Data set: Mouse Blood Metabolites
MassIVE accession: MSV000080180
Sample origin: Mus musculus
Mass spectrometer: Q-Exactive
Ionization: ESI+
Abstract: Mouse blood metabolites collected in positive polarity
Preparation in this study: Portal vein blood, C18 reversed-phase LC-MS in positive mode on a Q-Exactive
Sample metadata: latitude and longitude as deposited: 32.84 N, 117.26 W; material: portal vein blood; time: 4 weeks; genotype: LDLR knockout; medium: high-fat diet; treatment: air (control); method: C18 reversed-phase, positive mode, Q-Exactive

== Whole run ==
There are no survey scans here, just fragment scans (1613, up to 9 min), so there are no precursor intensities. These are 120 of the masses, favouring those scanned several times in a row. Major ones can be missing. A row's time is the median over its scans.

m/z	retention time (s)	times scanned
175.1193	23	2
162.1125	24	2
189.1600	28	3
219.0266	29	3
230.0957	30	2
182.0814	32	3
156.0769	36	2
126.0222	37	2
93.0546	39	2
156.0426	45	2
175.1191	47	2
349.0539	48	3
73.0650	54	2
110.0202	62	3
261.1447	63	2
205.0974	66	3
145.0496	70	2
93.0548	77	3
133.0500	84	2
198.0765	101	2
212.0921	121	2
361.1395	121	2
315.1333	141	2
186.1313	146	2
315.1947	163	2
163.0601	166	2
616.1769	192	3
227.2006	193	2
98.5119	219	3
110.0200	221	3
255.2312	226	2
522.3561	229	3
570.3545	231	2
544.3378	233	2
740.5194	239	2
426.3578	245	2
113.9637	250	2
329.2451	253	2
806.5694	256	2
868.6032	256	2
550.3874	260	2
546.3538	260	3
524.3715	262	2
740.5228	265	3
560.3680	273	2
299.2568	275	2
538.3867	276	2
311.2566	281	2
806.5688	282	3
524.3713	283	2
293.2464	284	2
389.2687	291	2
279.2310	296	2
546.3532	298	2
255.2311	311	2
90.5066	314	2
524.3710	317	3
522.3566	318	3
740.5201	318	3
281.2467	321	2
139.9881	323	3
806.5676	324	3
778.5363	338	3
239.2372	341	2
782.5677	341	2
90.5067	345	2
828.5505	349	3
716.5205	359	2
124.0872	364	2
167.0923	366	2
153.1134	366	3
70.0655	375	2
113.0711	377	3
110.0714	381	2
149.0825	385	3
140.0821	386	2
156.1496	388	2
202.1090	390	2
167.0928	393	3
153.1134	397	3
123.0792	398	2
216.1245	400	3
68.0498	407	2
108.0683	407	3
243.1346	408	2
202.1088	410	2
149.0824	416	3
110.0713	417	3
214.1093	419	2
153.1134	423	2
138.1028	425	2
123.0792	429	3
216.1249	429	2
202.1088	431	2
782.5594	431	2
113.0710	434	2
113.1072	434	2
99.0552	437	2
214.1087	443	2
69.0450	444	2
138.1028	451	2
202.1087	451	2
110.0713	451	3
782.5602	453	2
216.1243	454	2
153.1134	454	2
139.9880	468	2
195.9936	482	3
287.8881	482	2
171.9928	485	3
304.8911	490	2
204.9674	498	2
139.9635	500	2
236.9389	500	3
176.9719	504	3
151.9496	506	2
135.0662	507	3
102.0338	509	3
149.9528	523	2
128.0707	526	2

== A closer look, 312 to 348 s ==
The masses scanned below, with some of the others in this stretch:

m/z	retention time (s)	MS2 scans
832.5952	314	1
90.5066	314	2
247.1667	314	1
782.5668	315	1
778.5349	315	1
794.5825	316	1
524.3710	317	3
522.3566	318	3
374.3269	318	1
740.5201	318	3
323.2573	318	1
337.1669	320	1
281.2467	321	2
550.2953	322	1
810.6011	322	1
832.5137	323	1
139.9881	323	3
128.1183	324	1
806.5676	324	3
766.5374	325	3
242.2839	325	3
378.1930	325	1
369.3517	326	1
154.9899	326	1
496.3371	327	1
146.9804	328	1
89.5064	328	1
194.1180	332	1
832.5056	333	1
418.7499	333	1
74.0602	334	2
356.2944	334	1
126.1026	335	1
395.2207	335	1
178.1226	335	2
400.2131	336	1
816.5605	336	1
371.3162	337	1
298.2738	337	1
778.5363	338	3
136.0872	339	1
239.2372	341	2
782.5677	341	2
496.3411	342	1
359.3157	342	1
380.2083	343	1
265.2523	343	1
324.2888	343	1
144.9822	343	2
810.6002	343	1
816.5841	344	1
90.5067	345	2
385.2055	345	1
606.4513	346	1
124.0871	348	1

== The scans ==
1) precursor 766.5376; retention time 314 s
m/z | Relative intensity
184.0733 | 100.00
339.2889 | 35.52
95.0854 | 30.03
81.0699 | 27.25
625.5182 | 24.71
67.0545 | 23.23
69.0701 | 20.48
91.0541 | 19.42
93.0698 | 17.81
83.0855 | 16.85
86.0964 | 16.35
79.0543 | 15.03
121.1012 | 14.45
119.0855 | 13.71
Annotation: Ion formula C43H77NO8P+; adduct and structure open.
Annotated peaks:
m/z 625.5182 C41H69O4+
m/z 339.2889 C21H39O3+
m/z 184.0733 C5H15NO4P+
m/z 121.1012 C9H13+
m/z 119.0855 C9H11+
m/z 95.0854 C7H11+
m/z 93.0698 C7H9+
m/z 91.0541 C7H7+
m/z 86.0964 C5H12N+
m/z 83.0855 C6H11+
m/z 81.0699 C6H9+
m/z 79.0543 C6H7+
m/z 69.0701 C5H9+
m/z 67.0545 C5H7+

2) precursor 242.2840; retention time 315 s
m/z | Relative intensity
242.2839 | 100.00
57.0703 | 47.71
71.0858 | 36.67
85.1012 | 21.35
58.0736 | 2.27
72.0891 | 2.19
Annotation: Ion formula C16H36N+; adduct and structure open. Class: Organonitrogen compounds.
Annotated peaks:
m/z 242.2839 C16H36N+ (precursor)
m/z 85.1012 C6H13+
m/z 71.0858 C5H11+
m/z 57.0703 C4H9+

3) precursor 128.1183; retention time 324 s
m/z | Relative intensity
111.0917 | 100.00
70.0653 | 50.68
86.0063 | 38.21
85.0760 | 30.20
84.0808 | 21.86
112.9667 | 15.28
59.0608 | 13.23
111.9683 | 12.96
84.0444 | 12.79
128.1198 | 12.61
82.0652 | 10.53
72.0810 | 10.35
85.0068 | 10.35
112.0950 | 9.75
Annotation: Ion C6H14N3+, likely [M+H]+ of C6H13N3; structure open.
Annotated peaks:
m/z 111.0917 C6H11N2+ loss of NH3
m/z 85.0760 C4H9N2+ loss of C2H5N
m/z 84.0808 C5H10N+ loss of CH4N2
m/z 82.0652 C5H8N+ loss of CH6N2
m/z 72.0810 C4H10N+ loss of C2H4N2
m/z 70.0653 C4H8N+ loss of C2H6N2
m/z 59.0608 C2H7N2+ loss of C4H7N

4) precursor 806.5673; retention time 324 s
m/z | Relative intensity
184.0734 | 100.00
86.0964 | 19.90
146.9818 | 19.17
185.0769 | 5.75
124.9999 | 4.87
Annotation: Lipid PC 38:6 (C46H80NO8P, [M+H]+); chains and positions are not fixed.
Annotated peaks:
m/z 184.0734 C5H15NO4P+
m/z 124.9999 C2H6O4P+
m/z 86.0964 C5H12N+

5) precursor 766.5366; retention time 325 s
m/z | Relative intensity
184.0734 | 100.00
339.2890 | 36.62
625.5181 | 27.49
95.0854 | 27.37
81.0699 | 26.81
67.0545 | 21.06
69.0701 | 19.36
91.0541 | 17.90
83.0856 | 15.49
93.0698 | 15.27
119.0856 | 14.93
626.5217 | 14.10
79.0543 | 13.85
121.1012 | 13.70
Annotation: Ion formula C43H77NO8P+; adduct and structure open.
Annotated peaks:
m/z 339.2890 C21H39O3+
m/z 184.0734 C5H15NO4P+
m/z 121.1012 C9H13+
m/z 119.0856 C9H11+
m/z 95.0854 C7H11+
m/z 93.0698 C7H9+
m/z 91.0541 C7H7+
m/z 83.0856 C6H11+
m/z 81.0699 C6H9+
m/z 79.0543 C6H7+
m/z 69.0701 C5H9+
m/z 67.0545 C5H7+

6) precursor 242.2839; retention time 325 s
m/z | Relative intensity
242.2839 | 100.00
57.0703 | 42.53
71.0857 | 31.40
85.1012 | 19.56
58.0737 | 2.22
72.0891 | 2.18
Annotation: Ion formula C16H36N+; adduct and structure open. Class: Organonitrogen compounds.
Annotated peaks:
m/z 242.2839 C16H36N+ (precursor)
m/z 85.1012 C6H13+
m/z 71.0857 C5H11+
m/z 57.0703 C4H9+

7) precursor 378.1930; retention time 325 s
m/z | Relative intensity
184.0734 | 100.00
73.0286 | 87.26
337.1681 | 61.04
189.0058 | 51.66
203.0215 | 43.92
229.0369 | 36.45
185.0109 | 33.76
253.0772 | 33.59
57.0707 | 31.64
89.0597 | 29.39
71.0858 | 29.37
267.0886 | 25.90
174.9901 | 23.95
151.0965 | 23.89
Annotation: Small ions: 89.0597 C4H9O2+, 73.0286 C3H5O2+, 71.0858 C5H11+, 57.0707 C4H9+. Commonly read as 89.0597 (polyethylene glycol unit), though other structures fit.

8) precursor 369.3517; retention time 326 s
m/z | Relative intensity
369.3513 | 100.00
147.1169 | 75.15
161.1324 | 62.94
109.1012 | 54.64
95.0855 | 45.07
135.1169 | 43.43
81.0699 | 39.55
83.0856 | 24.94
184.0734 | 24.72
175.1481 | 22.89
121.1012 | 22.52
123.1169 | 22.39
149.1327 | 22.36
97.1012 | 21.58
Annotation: Level 4: C27H45+.
Annotated peaks:
m/z 369.3513 C27H45+ (precursor)
m/z 175.1481 C13H19+
m/z 161.1324 C12H17+
m/z 149.1327 C11H17+
m/z 147.1169 C11H15+
m/z 135.1169 C10H15+
m/z 123.1169 C9H15+
m/z 121.1012 C9H13+
m/z 109.1012 C8H13+
m/z 97.1012 C7H13+
m/z 95.0855 C7H11+
m/z 83.0856 C6H11+
m/z 81.0699 C6H9+

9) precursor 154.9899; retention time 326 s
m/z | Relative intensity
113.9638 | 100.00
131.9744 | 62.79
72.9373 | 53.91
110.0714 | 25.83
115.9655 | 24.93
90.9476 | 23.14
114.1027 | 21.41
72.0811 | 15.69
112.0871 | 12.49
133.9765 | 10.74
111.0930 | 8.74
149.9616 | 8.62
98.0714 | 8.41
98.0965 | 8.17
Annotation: Probably not a sample metabolite as such: iron adduct ion, FeC4H7N2O+.

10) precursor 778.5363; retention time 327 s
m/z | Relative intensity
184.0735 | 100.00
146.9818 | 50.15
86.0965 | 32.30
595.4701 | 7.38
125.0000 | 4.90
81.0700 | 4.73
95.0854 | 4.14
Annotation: Ion formula C42H78NNaO8P+; adduct and structure open. Class: Glycerophospholipids.
Annotated peaks:
m/z 146.9818 C2H5NaO4P+
m/z 95.0854 C7H11+
m/z 86.0965 C5H12N+
m/z 81.0700 C6H9+

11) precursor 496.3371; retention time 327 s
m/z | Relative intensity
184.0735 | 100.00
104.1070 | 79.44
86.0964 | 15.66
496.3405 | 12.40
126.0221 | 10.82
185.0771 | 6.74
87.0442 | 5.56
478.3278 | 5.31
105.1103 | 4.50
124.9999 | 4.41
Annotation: Level 3: LPC 16:0 | C24H50NO7P | [M+H]+.
Annotated peaks:
m/z 496.3405 C24H51NO7P+ (precursor)
m/z 478.3278 C24H49NO6P+ loss of H2O
m/z 184.0735 C5H15NO4P+
m/z 124.9999 C2H6O4P+
m/z 104.1070 C5H14NO+
m/z 87.0442 C4H7O2+
m/z 86.0964 C5H12N+

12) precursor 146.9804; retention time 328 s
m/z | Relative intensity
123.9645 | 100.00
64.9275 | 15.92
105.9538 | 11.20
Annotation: Probably not a sample metabolite as such: magnesium adduct ion, MgC2H4N2O2Cl+.

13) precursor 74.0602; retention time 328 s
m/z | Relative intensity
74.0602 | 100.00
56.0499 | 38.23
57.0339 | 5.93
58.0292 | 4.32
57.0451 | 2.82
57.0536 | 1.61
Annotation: Ion C3H8NO+, likely [M+H]+ of C3H7NO; structure open.
Ranked candidates for C3H7NO [M+H]+:
Aminoacetone, CC(=O)CN, p=42%
Acetone oxime, CC(C)=NO, p=6%
N-Methylacetamide, CNC(C)=O, p=3%
3-Aminopropanal, NCCC=O, p=3%
something else, p=46%
Annotated peaks:
m/z 74.0602 C3H8NO+ (precursor)
m/z 58.0292 C2H4NO+ loss of CH4
m/z 57.0339 C3H5O+ loss of NH3
m/z 56.0499 C3H6N+ loss of H2O

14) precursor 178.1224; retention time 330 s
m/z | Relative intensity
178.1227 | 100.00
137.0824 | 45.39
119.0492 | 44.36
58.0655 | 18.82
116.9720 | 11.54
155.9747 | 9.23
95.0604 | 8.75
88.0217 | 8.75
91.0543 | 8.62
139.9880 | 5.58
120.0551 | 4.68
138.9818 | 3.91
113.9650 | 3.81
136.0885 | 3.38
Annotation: Ion C11H16NO+, likely [M]+ of C11H16NO; structure open.

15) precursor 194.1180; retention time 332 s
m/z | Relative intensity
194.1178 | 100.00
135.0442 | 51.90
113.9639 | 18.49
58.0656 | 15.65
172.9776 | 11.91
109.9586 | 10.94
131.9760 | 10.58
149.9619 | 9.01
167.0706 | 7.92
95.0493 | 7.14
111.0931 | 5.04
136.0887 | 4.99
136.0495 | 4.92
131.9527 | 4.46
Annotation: Ion C11H16NO2+, likely [M+H]+ of C11H15NO2; structure open.
Annotated peaks:
m/z 194.1178 C11H16NO2+ (precursor)
m/z 135.0442 C8H7O2+ loss of C3H9N
m/z 95.0493 C6H7O+ loss of C5H9NO
m/z 58.0656 C3H8N+

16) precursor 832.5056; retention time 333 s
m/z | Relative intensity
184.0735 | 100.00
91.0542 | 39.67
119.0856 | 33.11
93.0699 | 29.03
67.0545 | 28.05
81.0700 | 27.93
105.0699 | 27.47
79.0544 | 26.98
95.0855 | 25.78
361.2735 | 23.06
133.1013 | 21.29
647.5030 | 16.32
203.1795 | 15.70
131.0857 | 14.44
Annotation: Best ion formula, uncertain: C44H76NNaO10P+. Another ion of the same compound would help confirm this.
Annotated peaks:
m/z 203.1795 C15H23+
m/z 133.1013 C10H13+
m/z 131.0857 C10H11+
m/z 119.0856 C9H11+
m/z 105.0699 C8H9+
m/z 95.0855 C7H11+
m/z 93.0699 C7H9+
m/z 91.0542 C7H7+
m/z 81.0700 C6H9+
m/z 79.0544 C6H7+
m/z 67.0545 C5H7+

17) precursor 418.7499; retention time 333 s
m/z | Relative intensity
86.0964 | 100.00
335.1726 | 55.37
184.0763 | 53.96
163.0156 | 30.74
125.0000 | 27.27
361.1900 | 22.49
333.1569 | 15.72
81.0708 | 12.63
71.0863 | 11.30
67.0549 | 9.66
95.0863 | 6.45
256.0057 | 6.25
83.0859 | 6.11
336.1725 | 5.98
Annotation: Small ions: 95.0863 C7H11+, 86.0964 C5H12N+, 83.0859 C6H11+, 81.0708 C6H9+, 71.0863 C5H11+, 67.0549 C5H7+.

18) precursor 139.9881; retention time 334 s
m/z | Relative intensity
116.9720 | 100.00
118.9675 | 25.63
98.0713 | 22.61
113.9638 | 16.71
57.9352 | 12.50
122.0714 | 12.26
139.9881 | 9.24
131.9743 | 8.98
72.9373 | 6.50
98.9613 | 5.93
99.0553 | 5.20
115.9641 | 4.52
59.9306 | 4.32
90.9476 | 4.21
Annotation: Reads as inorganic or metal-containing ion.

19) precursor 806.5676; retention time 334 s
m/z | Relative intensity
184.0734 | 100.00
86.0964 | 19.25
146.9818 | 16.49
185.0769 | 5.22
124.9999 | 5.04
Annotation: Lipid PC 38:6 (C46H80NO8P, [M+H]+); chains and positions are not fixed.
Annotated peaks:
m/z 184.0734 C5H15NO4P+
m/z 124.9999 C2H6O4P+
m/z 86.0964 C5H12N+

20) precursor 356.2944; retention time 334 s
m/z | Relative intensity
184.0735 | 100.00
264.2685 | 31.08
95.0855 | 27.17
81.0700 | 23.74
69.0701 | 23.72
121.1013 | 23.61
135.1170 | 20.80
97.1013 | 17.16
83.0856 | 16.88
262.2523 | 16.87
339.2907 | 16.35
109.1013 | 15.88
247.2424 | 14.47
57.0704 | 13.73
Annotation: Small ions: 135.1170 C10H15+, 121.1013 C9H13+, 109.1013 C8H13+, 97.1013 C7H13+, 95.0855 C7H11+, 83.0856 C6H11+, 81.0700 C6H9+, 69.0701 C5H9+, 57.0704 C4H9+.

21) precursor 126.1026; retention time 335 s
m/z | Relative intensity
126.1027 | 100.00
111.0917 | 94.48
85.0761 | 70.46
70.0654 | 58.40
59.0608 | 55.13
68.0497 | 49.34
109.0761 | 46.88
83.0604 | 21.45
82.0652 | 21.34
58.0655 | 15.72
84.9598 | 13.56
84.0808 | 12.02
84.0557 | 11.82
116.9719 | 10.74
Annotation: Ion formula C6H12N3+; adduct and structure open.
Annotated peaks:
m/z 126.1027 C6H12N3+ (precursor)
m/z 109.0761 C6H9N2+ loss of NH3
m/z 85.0761 C4H9N2+ loss of C2H3N
m/z 84.0808 C5H10N+ loss of CH2N2
m/z 84.0557 C3H6N3+ loss of C3H6
m/z 83.0604 C4H7N2+ loss of C2H5N
m/z 82.0652 C5H8N+ loss of CH4N2
m/z 70.0654 C4H8N+ loss of C2H4N2
m/z 68.0497 C4H6N+ loss of C2H6N2
m/z 59.0608 C2H7N2+ loss of C4H5N
m/z 58.0655 C3H8N+ loss of C3H4N2

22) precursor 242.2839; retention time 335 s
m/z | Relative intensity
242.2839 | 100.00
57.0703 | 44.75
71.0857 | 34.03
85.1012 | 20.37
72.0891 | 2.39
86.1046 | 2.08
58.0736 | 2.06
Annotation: Ion formula C16H36N+; adduct and structure open.
Annotated peaks:
m/z 242.2839 C16H36N+ (precursor)
m/z 85.1012 C6H13+
m/z 71.0857 C5H11+
m/z 57.0703 C4H9+

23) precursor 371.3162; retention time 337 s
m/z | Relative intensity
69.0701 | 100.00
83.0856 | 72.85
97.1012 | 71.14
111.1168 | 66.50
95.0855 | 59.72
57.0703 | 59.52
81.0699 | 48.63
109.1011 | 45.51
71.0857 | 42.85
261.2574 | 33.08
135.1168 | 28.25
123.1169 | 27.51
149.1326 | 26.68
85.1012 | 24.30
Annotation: Tentatively the lipid MG 19:1 (C22H42O4, [M+H]+).
Annotated peaks:
m/z 261.2574 C19H33+
m/z 149.1326 C11H17+
m/z 135.1168 C10H15+
m/z 123.1169 C9H15+
m/z 111.1168 C8H15+
m/z 109.1011 C8H13+
m/z 97.1012 C7H13+
m/z 95.0855 C7H11+
m/z 85.1012 C6H13+
m/z 83.0856 C6H11+
m/z 81.0699 C6H9+
m/z 71.0857 C5H11+
m/z 69.0701 C5H9+
m/z 57.0703 C4H9+

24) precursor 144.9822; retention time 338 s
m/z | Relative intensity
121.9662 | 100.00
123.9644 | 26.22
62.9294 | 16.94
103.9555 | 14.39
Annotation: Reads as inorganic or metal-containing ion.

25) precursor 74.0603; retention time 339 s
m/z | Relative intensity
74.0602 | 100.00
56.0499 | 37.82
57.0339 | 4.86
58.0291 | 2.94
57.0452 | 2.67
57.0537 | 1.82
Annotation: Ion C3H8NO+, likely [M+H]+ of C3H7NO; structure open.
Ranked candidates for C3H7NO [M+H]+:
Aminoacetone, CC(=O)CN, p=42%
Acetone oxime, CC(C)=NO, p=6%
N-Methylacetamide, CNC(C)=O, p=3%
3-Aminopropanal, NCCC=O, p=3%
something else, p=46%
Annotated peaks:
m/z 74.0602 C3H8NO+ (precursor)
m/z 58.0291 C2H4NO+ loss of CH4
m/z 57.0339 C3H5O+ loss of NH3
m/z 56.0499 C3H6N+ loss of H2O

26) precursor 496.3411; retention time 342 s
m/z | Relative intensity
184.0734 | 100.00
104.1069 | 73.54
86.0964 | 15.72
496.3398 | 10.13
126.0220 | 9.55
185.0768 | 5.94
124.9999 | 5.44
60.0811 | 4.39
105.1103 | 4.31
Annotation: Level 3: LPC 16:0 | C24H50NO7P | [M+H]+.
Annotated peaks:
m/z 496.3398 C24H51NO7P+ (precursor)
m/z 184.0734 C5H15NO4P+
m/z 124.9999 C2H6O4P+
m/z 104.1069 C5H14NO+
m/z 86.0964 C5H12N+
m/z 60.0811 C3H10N+

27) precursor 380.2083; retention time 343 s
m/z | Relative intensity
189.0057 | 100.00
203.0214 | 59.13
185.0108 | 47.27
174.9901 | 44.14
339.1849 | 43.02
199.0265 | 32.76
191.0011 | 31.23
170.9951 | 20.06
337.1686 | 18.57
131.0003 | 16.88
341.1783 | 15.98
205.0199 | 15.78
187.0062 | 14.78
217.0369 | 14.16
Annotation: Reads as metal adduct ion. A better scan would help confirm this.

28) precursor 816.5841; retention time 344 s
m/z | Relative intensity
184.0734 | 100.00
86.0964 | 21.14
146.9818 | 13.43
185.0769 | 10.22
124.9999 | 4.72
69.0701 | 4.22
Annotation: Best ion formula, uncertain: C46H84NNaO7P+.
Annotated peaks:
m/z 146.9818 C2H5NaO4P+
m/z 86.0964 C5H12N+
m/z 69.0701 C5H9+

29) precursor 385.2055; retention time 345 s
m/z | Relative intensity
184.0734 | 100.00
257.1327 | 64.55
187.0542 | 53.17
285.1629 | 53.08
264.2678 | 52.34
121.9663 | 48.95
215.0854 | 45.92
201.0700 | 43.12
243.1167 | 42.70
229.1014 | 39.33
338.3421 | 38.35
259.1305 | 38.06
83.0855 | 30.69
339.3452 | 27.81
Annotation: Small ions: 83.0855 C6H11+.

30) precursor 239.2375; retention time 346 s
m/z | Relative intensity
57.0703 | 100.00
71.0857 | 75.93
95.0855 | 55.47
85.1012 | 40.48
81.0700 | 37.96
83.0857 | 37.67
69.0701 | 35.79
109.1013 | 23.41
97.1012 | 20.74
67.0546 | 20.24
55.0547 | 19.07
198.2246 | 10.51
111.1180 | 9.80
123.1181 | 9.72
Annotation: Ion formula C16H31O+; adduct and structure open.
Annotated peaks:
m/z 111.1180 C8H15+
m/z 109.1013 C8H13+
m/z 97.1012 C7H13+
m/z 95.0855 C7H11+
m/z 85.1012 C6H13+
m/z 83.0857 C6H11+
m/z 81.0700 C6H9+
m/z 71.0857 C5H11+
m/z 69.0701 C5H9+
m/z 67.0546 C5H7+
m/z 57.0703 C4H9+
m/z 55.0547 C4H7+

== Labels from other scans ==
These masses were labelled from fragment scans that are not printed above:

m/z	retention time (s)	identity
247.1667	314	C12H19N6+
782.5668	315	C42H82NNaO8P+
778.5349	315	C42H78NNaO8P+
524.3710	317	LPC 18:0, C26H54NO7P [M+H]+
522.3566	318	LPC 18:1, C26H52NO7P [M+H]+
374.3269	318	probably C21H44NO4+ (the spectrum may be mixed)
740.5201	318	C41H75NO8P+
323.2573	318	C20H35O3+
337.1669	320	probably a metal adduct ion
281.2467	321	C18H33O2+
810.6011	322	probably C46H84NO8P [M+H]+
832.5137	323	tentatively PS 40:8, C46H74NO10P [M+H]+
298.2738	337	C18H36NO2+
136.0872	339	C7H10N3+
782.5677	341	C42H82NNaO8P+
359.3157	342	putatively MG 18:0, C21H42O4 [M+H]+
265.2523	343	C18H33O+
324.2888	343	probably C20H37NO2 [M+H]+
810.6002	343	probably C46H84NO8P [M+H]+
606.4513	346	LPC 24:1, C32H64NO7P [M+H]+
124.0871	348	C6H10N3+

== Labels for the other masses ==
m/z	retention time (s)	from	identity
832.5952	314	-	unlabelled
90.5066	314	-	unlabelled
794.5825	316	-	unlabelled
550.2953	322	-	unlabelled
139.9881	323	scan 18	probably an inorganic or metal-containing ion
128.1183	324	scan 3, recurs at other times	probably C6H13N3 [M+H]+ (perhaps background, or a peak's tail)
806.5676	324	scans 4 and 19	PC 38:6, C46H80NO8P [M+H]+
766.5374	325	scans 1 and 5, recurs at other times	C43H77NO8P+ (perhaps background, or a peak's tail)
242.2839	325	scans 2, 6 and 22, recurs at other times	C16H36N+ (perhaps background, or a peak's tail)
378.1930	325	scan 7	unlabelled
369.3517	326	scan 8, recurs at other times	C27H45+ (perhaps background, or a peak's tail)
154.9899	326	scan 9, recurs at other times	probably an iron adduct ion (perhaps background, or a peak's tail)
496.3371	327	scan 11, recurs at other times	LPC 16:0, C24H50NO7P [M+H]+ (perhaps background, or a peak's tail)
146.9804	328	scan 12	probably a magnesium adduct ion
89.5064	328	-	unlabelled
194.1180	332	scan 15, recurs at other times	probably C11H15NO2 [M+H]+ (perhaps background, or a peak's tail)
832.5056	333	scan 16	tentatively C44H76NNaO10P+
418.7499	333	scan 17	unlabelled
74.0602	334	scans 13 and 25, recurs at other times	probably C3H7NO [M+H]+ (perhaps background, or a peak's tail)
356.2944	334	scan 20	unlabelled
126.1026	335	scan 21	C6H12N3+
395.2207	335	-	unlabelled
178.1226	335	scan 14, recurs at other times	probably C11H16NO [M]+ (perhaps background, or a peak's tail)
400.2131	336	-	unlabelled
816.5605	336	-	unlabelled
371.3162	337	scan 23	tentatively MG 19:1, C22H42O4 [M+H]+
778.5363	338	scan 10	C42H78NNaO8P+
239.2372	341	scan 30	C16H31O+
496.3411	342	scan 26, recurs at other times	LPC 16:0, C24H50NO7P [M+H]+ (perhaps background, or a peak's tail)
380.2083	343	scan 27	probably a metal adduct ion
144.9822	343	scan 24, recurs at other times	probably an inorganic or metal-containing ion (perhaps background, or a peak's tail)
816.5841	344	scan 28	tentatively C46H84NNaO7P+
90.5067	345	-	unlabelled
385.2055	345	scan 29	unlabelled